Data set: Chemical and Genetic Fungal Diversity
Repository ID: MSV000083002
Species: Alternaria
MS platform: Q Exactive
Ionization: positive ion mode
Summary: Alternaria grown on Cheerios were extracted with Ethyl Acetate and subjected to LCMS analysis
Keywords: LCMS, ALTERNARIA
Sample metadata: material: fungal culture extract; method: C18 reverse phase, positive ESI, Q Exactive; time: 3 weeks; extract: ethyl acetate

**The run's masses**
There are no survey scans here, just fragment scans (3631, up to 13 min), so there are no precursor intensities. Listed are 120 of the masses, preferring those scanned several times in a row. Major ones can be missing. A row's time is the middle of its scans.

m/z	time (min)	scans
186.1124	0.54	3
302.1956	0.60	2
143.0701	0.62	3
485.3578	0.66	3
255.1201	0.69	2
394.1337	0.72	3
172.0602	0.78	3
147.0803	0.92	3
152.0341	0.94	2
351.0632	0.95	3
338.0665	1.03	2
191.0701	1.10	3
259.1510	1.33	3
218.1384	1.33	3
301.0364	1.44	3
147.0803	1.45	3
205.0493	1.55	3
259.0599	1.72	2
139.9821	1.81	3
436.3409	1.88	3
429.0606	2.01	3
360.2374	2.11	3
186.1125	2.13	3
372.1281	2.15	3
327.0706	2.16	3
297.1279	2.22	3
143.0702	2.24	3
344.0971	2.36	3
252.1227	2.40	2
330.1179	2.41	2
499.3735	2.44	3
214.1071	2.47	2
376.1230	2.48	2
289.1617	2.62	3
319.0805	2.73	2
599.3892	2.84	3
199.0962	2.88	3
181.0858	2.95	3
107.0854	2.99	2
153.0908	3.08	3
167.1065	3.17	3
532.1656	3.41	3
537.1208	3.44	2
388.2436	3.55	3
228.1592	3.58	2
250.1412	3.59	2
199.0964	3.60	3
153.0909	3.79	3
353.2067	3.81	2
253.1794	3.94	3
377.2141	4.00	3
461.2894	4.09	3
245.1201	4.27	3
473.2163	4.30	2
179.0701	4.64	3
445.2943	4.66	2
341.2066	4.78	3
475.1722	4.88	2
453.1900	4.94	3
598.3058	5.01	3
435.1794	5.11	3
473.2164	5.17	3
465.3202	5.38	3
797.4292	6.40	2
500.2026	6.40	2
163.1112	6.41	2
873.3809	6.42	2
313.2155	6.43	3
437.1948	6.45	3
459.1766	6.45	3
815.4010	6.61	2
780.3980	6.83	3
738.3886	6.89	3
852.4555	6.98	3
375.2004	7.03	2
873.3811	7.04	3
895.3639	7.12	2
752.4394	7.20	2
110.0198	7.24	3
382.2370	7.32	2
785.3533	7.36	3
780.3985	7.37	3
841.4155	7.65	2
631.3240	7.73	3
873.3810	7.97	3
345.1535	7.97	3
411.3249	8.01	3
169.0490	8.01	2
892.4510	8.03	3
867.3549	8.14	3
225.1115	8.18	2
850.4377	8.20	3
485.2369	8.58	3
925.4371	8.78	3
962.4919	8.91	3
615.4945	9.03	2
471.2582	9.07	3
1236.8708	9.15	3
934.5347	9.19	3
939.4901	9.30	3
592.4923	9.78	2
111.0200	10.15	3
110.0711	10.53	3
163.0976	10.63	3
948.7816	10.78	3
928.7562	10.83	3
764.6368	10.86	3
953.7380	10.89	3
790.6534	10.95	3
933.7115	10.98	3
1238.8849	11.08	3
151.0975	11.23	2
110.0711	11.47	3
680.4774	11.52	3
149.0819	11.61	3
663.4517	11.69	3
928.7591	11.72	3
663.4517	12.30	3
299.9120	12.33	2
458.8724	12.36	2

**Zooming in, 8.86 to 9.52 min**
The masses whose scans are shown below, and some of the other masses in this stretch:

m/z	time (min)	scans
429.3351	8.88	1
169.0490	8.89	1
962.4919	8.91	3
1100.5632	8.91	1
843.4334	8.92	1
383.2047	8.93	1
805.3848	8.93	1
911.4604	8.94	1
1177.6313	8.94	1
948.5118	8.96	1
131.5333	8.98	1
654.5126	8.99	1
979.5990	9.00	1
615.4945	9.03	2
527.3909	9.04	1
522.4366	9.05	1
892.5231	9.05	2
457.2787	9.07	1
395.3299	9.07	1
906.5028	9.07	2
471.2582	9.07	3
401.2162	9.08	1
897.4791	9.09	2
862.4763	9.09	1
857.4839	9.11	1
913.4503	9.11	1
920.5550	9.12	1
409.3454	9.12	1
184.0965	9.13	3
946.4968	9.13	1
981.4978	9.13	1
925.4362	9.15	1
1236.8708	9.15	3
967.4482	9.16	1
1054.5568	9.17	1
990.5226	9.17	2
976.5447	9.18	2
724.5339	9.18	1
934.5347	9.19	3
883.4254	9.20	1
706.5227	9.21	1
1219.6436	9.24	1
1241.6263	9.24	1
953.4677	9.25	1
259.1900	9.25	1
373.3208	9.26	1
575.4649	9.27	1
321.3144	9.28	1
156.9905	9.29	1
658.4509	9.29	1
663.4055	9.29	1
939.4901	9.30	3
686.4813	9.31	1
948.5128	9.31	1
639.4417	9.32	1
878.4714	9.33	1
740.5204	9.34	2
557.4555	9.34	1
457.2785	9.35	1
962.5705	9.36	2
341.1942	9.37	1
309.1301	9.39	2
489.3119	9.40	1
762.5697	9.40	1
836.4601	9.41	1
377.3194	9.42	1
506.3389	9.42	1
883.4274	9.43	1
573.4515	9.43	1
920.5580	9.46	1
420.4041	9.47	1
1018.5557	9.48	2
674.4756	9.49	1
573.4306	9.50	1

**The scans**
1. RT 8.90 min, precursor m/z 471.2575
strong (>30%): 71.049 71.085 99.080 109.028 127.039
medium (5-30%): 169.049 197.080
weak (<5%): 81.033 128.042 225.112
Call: Tentative composition C24H39O9+.
Fragment ions: 71.049: C4H7O+ | 71.085: C5H11+ | 99.080: C6H11O+ | 109.028: C6H5O2+ | 127.039: C6H7O3+ | 169.049: C8H9O4+ | 197.080: C10H13O4+

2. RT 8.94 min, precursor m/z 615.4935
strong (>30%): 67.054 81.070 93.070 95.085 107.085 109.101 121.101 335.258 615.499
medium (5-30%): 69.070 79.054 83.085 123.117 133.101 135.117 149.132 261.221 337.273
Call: By mass alone: 149.132 C11H17+, 135.117 C10H15+, 133.101 C10H13+, 123.117 C9H15+, 121.101 C9H13+, 109.101 C8H13+, 107.085 C8H11+, 95.085 C7H11+, 93.070 C7H9+, 83.085 C6H11+, 81.070 C6H9+, 79.054 C6H7+, 69.070 C5H9+, 67.054 C5H7+.

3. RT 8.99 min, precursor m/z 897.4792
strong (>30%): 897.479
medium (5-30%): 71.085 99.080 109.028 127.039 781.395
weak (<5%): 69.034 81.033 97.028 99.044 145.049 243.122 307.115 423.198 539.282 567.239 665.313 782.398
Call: C44H74NaO17+; most likely C44H74O17 as [M+Na]+. No structure assigned.
Fragment ions: 69.034: C4H5O+ | 71.085: C5H11+ | 81.033: C5H5O+ | 97.028: C5H5O2+ | 99.044: C5H7O2+ | 99.080: C6H11O+ | 109.028: C6H5O2+ | 127.039: C6H7O3+ | 145.049: C6H9O4+ | 243.122: C12H19O5+ | 307.115: C14H20NaO6+ | 423.198: C20H32NaO8+ | 539.282: C26H44NaO10+ | 567.239: C26H40NaO12+ | 665.313: C32H50NaO13+ | 781.395: C38H62NaO15+ | 897.479: C44H74NaO17+ (precursor)

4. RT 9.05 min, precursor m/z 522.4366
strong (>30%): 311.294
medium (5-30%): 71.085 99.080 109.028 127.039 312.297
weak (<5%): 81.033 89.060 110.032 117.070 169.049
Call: Composition C28H60NO7+; not identified further. Some main peaks are unassigned, so the spectrum may be mixed.

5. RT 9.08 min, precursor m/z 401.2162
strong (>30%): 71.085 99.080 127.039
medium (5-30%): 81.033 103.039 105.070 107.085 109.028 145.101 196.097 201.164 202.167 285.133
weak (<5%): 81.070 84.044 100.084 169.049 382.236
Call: C20H33O8+; most likely C20H32O8 as [M+H]+. No structure assigned.
Fragment ions: 71.085: C5H11+ | 81.033: C5H5O+ | 81.070: C6H9+ | 99.080: C6H11O+ | 103.039: C4H7O3+ | 105.070: C8H9+ | 107.085: C8H11+ | 109.028: C6H5O2+ | 127.039: C6H7O3+ | 145.101: C11H13+ | 169.049: C8H9O4+ | 201.164: C15H21+ | 285.133: C14H21O6+

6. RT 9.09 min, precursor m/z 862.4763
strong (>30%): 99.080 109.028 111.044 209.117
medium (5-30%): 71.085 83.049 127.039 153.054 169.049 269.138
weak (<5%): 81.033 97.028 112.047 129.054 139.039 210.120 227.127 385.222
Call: By mass alone: 169.049 C8H9O4+, 153.054 C8H9O3+, 127.039 C6H7O3+, 111.044 C6H7O2+, 109.028 C6H5O2+, 99.080 C6H11O+, 83.049 C5H7O+, 71.085 C5H11+.

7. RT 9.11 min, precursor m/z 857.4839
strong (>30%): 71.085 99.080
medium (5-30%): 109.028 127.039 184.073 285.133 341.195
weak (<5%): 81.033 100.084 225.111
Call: Appears at about the same time as scan 3, and the two masses fit one molecule, C44H74O17, as [M+Na]+ there and [M+H-H2O]+ here. Without that clue: By mass alone: 127.039 C6H7O3+, 109.028 C6H5O2+, 99.080 C6H11O+, 71.085 C5H11+.

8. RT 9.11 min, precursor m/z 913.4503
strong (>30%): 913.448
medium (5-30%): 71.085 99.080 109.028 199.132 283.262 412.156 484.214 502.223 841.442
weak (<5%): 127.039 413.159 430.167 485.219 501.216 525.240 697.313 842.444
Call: Elutes with scan 3, and the two masses fit one molecule, C44H74O17, as [M+Na]+ there and [M+K]+ here. Going by this scan only: By mass alone: 127.039 C6H7O3+, 109.028 C6H5O2+, 99.080 C6H11O+, 71.085 C5H11+.

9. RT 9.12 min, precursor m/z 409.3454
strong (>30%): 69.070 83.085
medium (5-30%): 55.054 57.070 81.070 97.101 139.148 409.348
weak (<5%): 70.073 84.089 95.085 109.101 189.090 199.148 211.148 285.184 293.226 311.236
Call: Composition C29H45O+; not identified further. Likely class: Steroids and steroid derivatives.
Fragment ions: 55.054: C4H7+ | 57.070: C4H9+ | 69.070: C5H9+ | 81.070: C6H9+ | 83.085: C6H11+ | 95.085: C7H11+ | 97.101: C7H13+ | 139.148: C10H19+ | 211.148: C16H19+ | 409.348: C29H45O+ (precursor)

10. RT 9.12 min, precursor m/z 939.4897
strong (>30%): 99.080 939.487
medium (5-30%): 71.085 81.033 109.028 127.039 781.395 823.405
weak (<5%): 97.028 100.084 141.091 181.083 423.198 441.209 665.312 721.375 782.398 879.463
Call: C46H76NaO18+; most likely C46H76O18 as [M+Na]+. No structure assigned.
Fragment ions: 71.085: C5H11+ | 81.033: C5H5O+ | 97.028: C5H5O2+ | 99.080: C6H11O+ | 109.028: C6H5O2+ | 127.039: C6H7O3+ | 141.091: C8H13O2+ | 181.083: C8H14NaO3+ | 423.198: C20H32NaO8+ | 441.209: C20H34NaO9+ | 665.312: C32H50NaO13+ | 721.375: C36H58NaO13+ | 781.395: C38H62NaO15+ | 823.405: C40H64NaO16+ | 939.487: C46H76NaO18+ (precursor)

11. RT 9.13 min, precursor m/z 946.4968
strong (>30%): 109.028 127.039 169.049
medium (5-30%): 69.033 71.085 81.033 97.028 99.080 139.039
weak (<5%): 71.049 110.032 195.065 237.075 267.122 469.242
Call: By mass alone: 169.049 C8H9O4+, 139.039 C7H7O3+, 127.039 C6H7O3+, 109.028 C6H5O2+, 99.080 C6H11O+, 97.028 C5H5O2+, 81.033 C5H5O+, 71.085 C5H11+, 69.033 C4H5O+.

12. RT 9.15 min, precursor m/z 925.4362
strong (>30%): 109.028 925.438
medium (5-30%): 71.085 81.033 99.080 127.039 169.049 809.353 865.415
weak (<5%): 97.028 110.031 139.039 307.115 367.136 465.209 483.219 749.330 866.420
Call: C44H70NaO19+; most likely C44H70O19 as [M+Na]+. No structure assigned.
Fragment ions: 71.085: C5H11+ | 81.033: C5H5O+ | 97.028: C5H5O2+ | 99.080: C6H11O+ | 109.028: C6H5O2+ | 127.039: C6H7O3+ | 139.039: C7H7O3+ | 169.049: C8H9O4+ | 307.115: C14H20NaO6+ | 367.136: C16H24NaO8+ | 465.209: C22H34NaO9+ | 483.219: C22H36NaO10+ | 809.353: C38H58NaO17+ | 865.415: C42H66NaO17+ | 925.438: C44H70NaO19+ (precursor)

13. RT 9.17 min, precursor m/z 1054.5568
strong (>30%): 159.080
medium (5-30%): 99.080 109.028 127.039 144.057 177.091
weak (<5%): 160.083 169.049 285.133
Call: By mass alone: 127.039 C6H7O3+, 109.028 C6H5O2+, 99.080 C6H11O+.

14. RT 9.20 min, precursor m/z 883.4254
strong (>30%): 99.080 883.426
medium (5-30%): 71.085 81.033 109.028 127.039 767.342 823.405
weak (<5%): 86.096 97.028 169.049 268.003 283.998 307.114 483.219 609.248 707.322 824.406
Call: C42H68NaO18+; most likely C42H68O18 as [M+Na]+. No structure assigned.
Fragment ions: 71.085: C5H11+ | 81.033: C5H5O+ | 97.028: C5H5O2+ | 99.080: C6H11O+ | 109.028: C6H5O2+ | 127.039: C6H7O3+ | 169.049: C8H9O4+ | 307.114: C14H20NaO6+ | 483.219: C22H36NaO10+ | 707.322: C34H52NaO14+ | 823.405: C40H64NaO16+ | 883.426: C42H68NaO18+ (precursor)

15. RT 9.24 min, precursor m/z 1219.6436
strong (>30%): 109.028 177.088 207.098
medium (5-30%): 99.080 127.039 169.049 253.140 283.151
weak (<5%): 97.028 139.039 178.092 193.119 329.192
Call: By mass alone: 127.039 C6H7O3+, 109.028 C6H5O2+, 99.080 C6H11O+.

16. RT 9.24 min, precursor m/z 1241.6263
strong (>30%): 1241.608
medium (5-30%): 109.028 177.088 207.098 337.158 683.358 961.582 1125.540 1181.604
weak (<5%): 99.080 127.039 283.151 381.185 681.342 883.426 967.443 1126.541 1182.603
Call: Mass differences fit C2H4O2 to 1181.604. By mass alone: 127.039 C6H7O3+, 109.028 C6H5O2+, 99.080 C6H11O+.

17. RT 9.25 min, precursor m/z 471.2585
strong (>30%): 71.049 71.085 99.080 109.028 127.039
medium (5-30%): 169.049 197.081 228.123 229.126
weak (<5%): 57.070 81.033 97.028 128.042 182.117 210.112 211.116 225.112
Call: Tentative composition C24H39O9+.
Fragment ions: 71.049: C4H7O+ | 71.085: C5H11+ | 99.080: C6H11O+ | 109.028: C6H5O2+ | 127.039: C6H7O3+ | 169.049: C8H9O4+ | 197.081: C10H13O4+

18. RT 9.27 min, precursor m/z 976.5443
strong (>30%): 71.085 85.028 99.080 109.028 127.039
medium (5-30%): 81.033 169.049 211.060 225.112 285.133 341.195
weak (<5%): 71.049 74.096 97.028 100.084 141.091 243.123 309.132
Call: C48H82NO19+; most likely C48H78O19 as [M+NH4]+. No structure assigned.
Fragment ions: 71.085: C5H11+ | 81.033: C5H5O+ | 85.028: C4H5O2+ | 99.080: C6H11O+ | 109.028: C6H5O2+ | 127.039: C6H7O3+ | 169.049: C8H9O4+ | 211.060: C10H11O5+ | 225.112: C12H17O4+ | 285.133: C14H21O6+ | 341.195: C18H29O6+

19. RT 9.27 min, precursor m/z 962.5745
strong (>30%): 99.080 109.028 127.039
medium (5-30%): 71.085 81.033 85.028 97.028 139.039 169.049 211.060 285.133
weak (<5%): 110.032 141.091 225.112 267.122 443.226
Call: By mass alone: 169.049 C8H9O4+, 139.039 C7H7O3+, 127.039 C6H7O3+, 109.028 C6H5O2+, 99.080 C6H11O+, 97.028 C5H5O2+, 85.028 C4H5O2+, 81.033 C5H5O+, 71.085 C5H11+.

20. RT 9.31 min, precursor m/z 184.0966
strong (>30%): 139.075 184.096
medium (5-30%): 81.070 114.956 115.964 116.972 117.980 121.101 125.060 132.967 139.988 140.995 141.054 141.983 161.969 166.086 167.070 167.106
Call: Composition C9H14NO3+; not identified further.

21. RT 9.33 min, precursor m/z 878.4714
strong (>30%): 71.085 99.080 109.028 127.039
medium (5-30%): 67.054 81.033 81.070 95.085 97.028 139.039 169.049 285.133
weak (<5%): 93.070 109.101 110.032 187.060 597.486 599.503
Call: C42H72NO18+; most likely C42H68O18 as [M+NH4]+. No structure assigned.
Fragment ions: 67.054: C5H7+ | 71.085: C5H11+ | 81.033: C5H5O+ | 81.070: C6H9+ | 93.070: C7H9+ | 95.085: C7H11+ | 97.028: C5H5O2+ | 99.080: C6H11O+ | 109.028: C6H5O2+ | 127.039: C6H7O3+ | 139.039: C7H7O3+ | 169.049: C8H9O4+ | 187.060: C8H11O5+ | 285.133: C14H21O6+ | 597.486: C39H65O4+

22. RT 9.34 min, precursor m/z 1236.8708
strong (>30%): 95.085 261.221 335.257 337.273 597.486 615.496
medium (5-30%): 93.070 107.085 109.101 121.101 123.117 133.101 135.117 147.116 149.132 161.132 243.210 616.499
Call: By mass alone: 161.132 C12H17+, 149.132 C11H17+, 147.116 C11H15+, 135.117 C10H15+, 133.101 C10H13+, 123.117 C9H15+, 121.101 C9H13+, 109.101 C8H13+, 107.085 C8H11+, 95.085 C7H11+, 93.070 C7H9+.

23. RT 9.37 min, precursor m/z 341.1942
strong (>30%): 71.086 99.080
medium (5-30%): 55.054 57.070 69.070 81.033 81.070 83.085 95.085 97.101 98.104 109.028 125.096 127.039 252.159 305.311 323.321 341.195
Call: Tentative composition C16H30NaO6+. This spectrum alone may not be enough to confirm it.
Fragment ions: 55.054: C4H7+ | 57.070: C4H9+ | 69.070: C5H9+ | 71.086: C5H11+ | 81.033: C5H5O+ | 81.070: C6H9+ | 83.085: C6H11+ | 95.085: C7H11+ | 97.101: C7H13+ | 99.080: C6H11O+ | 109.028: C6H5O2+ | 125.096: C8H13O+ | 127.039: C6H7O3+ | 341.195: C16H30NaO6+ (precursor)

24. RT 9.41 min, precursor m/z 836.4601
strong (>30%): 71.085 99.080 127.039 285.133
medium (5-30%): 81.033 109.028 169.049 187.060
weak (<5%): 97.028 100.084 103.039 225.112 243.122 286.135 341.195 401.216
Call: By mass alone: 169.049 C8H9O4+, 127.039 C6H7O3+, 109.028 C6H5O2+, 99.080 C6H11O+, 81.033 C5H5O+, 71.085 C5H11+.

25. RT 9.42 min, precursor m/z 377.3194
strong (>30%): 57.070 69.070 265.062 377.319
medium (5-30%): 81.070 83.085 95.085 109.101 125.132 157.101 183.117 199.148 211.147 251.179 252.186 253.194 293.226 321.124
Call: C28H41+; most likely C28H44O2 as [M+H-2H2O]+. No structure assigned. Likely class: Steroids and steroid derivatives.
Fragment ions: 57.070: C4H9+ | 69.070: C5H9+ | 81.070: C6H9+ | 83.085: C6H11+ | 95.085: C7H11+ | 109.101: C8H13+ | 125.132: C9H17+ | 157.101: C12H13+ | 183.117: C14H15+ | 199.148: C15H19+ | 211.147: C16H19+ | 251.179: C19H23+ | 252.186: C19H24+• | 253.194: C19H25+ | 293.226: C22H29+ | 377.319: C28H41+ (precursor)
Possible structures for C28H44O2 [M+H-2H2O]+ (probability): 5,6-Epoxyergosterol, CC(C)C(C)C=CC(C)C1CCC2C3=CC4OC45CC(O)CCC5(C)C3CCC21C, p=0.20 | CC(C)C(C)C=CC(C)C1CCC2C3=CCC4(O)CC(O)CCC4(C)C3=CCC21C (in silico), p=0.04 | CC(C)C(C)C=CC(C)C1CCC2C3=CC(O)C4=CC(O)CCC4(C)C3CCC21C (in silico), p=0.04 | something else, p=0.72

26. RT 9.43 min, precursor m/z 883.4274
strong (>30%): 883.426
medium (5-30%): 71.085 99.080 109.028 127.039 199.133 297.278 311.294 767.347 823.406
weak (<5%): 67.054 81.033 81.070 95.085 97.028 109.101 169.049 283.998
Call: Mass differences fit C2H4O2 to 823.406. By mass alone: 169.049 C8H9O4+, 127.039 C6H7O3+, 109.101 C8H13+, 109.028 C6H5O2+, 99.080 C6H11O+, 97.028 C5H5O2+, 95.085 C7H11+, 81.070 C6H9+, 81.033 C5H5O+, 71.085 C5H11+, 67.054 C5H7+.

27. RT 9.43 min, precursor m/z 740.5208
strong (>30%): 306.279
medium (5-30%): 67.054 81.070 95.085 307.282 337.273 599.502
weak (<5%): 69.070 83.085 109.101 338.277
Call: C41H75NO8P+; most likely C41H74NO8P as [M+H]+. No structure assigned. Likely class: Glycerophospholipids.
Fragment ions: 67.054: C5H7+ | 81.070: C6H9+ | 95.085: C7H11+ | 306.279: C20H36NO+ | 337.273: C21H37O3+ | 599.502: C39H67O4+

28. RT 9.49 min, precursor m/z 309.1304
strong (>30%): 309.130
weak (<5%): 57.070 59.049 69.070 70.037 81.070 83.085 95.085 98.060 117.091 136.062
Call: Tentative composition C14H22NaO6+.
Fragment ions: 57.070: C4H9+ | 59.049: C3H7O+ | 69.070: C5H9+ | 81.070: C6H9+ | 83.085: C6H11+ | 95.085: C7H11+ | 117.091: C6H13O2+ | 309.130: C14H22NaO6+ (precursor)

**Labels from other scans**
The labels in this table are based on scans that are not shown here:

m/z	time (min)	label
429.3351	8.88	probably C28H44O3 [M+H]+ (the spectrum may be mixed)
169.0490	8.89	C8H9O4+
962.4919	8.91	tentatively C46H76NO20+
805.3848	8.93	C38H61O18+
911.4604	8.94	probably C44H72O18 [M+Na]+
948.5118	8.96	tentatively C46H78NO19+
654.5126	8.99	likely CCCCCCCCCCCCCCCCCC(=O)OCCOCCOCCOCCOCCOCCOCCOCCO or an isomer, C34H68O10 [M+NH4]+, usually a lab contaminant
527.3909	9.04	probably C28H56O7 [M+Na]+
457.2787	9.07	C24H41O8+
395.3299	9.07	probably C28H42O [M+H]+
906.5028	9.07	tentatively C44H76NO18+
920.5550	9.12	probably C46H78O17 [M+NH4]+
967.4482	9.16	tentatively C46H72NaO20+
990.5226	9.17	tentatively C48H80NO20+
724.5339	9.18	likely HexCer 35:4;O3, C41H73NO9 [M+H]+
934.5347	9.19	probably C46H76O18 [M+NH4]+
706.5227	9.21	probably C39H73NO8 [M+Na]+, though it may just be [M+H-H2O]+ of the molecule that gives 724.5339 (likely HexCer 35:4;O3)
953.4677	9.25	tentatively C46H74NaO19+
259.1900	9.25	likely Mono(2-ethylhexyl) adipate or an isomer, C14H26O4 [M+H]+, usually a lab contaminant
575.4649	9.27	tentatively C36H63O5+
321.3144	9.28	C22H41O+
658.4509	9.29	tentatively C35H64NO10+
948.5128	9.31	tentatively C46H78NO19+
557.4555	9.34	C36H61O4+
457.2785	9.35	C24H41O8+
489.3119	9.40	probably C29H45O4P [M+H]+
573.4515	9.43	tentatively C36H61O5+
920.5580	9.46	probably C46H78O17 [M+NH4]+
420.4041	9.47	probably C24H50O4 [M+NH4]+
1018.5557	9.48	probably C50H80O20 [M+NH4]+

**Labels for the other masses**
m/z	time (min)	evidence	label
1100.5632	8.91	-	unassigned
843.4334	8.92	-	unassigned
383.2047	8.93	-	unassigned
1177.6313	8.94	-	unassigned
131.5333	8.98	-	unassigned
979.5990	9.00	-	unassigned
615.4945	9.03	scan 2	unassigned
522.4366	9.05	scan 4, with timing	probably [M+NH4]+ of the molecule that gives 527.3909 (C28H56O7)
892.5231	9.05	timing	probably [M+NH4]+ of the molecule that gives 897.4791 (C44H74O17)
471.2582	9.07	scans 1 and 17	tentatively C24H39O9+
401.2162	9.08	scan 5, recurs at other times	probably C20H32O8 [M+H]+ (perhaps background, or a peak's tail)
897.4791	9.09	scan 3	probably C44H74O17 [M+Na]+
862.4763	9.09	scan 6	unassigned
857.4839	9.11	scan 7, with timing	probably [M+H-H2O]+ of the molecule that gives 897.4791 (C44H74O17)
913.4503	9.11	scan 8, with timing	probably [M+K]+ of the molecule that gives 897.4791 (C44H74O17)
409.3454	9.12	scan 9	C29H45O+
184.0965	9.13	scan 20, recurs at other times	probably C9H14NO3+ (perhaps background, or a peak's tail)
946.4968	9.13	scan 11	unassigned
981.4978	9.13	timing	probably [M+Na]+ of the molecule that gives 976.5447 (C48H78O19)
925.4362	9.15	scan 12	probably C44H70O19 [M+Na]+
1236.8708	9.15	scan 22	unassigned
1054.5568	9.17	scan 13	unassigned
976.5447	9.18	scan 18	probably C48H78O19 [M+NH4]+
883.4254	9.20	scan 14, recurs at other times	probably C42H68O18 [M+Na]+ (perhaps background, or a peak's tail)
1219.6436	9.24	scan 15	unassigned
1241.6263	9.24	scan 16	unassigned
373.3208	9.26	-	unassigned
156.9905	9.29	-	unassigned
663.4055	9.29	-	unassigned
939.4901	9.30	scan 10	probably C46H76O18 [M+Na]+
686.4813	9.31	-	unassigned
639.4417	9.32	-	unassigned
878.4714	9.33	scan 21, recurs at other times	probably C42H68O18 [M+NH4]+ (perhaps background, or a peak's tail)
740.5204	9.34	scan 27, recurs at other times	probably C41H74NO8P [M+H]+ (perhaps background, or a peak's tail)
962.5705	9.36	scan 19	unassigned
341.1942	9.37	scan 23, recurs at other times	tentatively C16H30NaO6+ (perhaps background, or a peak's tail)
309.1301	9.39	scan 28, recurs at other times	tentatively C14H22NaO6+ (perhaps background, or a peak's tail)
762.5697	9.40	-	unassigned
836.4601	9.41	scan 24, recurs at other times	unassigned (perhaps background, or a peak's tail)
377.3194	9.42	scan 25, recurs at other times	probably C28H44O2 [M+H-2H2O]+ (perhaps background, or a peak's tail)
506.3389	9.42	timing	probably [M+NH4]+ of the molecule that gives 489.3119 (C29H45O4P)
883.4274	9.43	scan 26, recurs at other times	unassigned (perhaps background, or a peak's tail)
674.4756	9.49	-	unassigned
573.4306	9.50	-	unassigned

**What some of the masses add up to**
- At 9.04 min, 2 masses probably come from one molecule, C28H56O7: 527.3909 [M+Na]+ and 522.4366 [M+NH4]+.
- At 9.09 min, 4 masses probably come from one molecule, C44H74O17: 897.4791 [M+Na]+, 892.5231 [M+NH4]+, 913.4503 [M+K]+ and 857.4839 [M+H-H2O]+.
- At 9.18 min, 2 masses probably come from one molecule, C48H78O19: 976.5447 [M+NH4]+ and 981.4978 [M+Na]+.
- At 9.40 min, 2 masses probably come from one molecule, C29H45O4P: 489.3119 [M+H]+ and 506.3389 [M+NH4]+.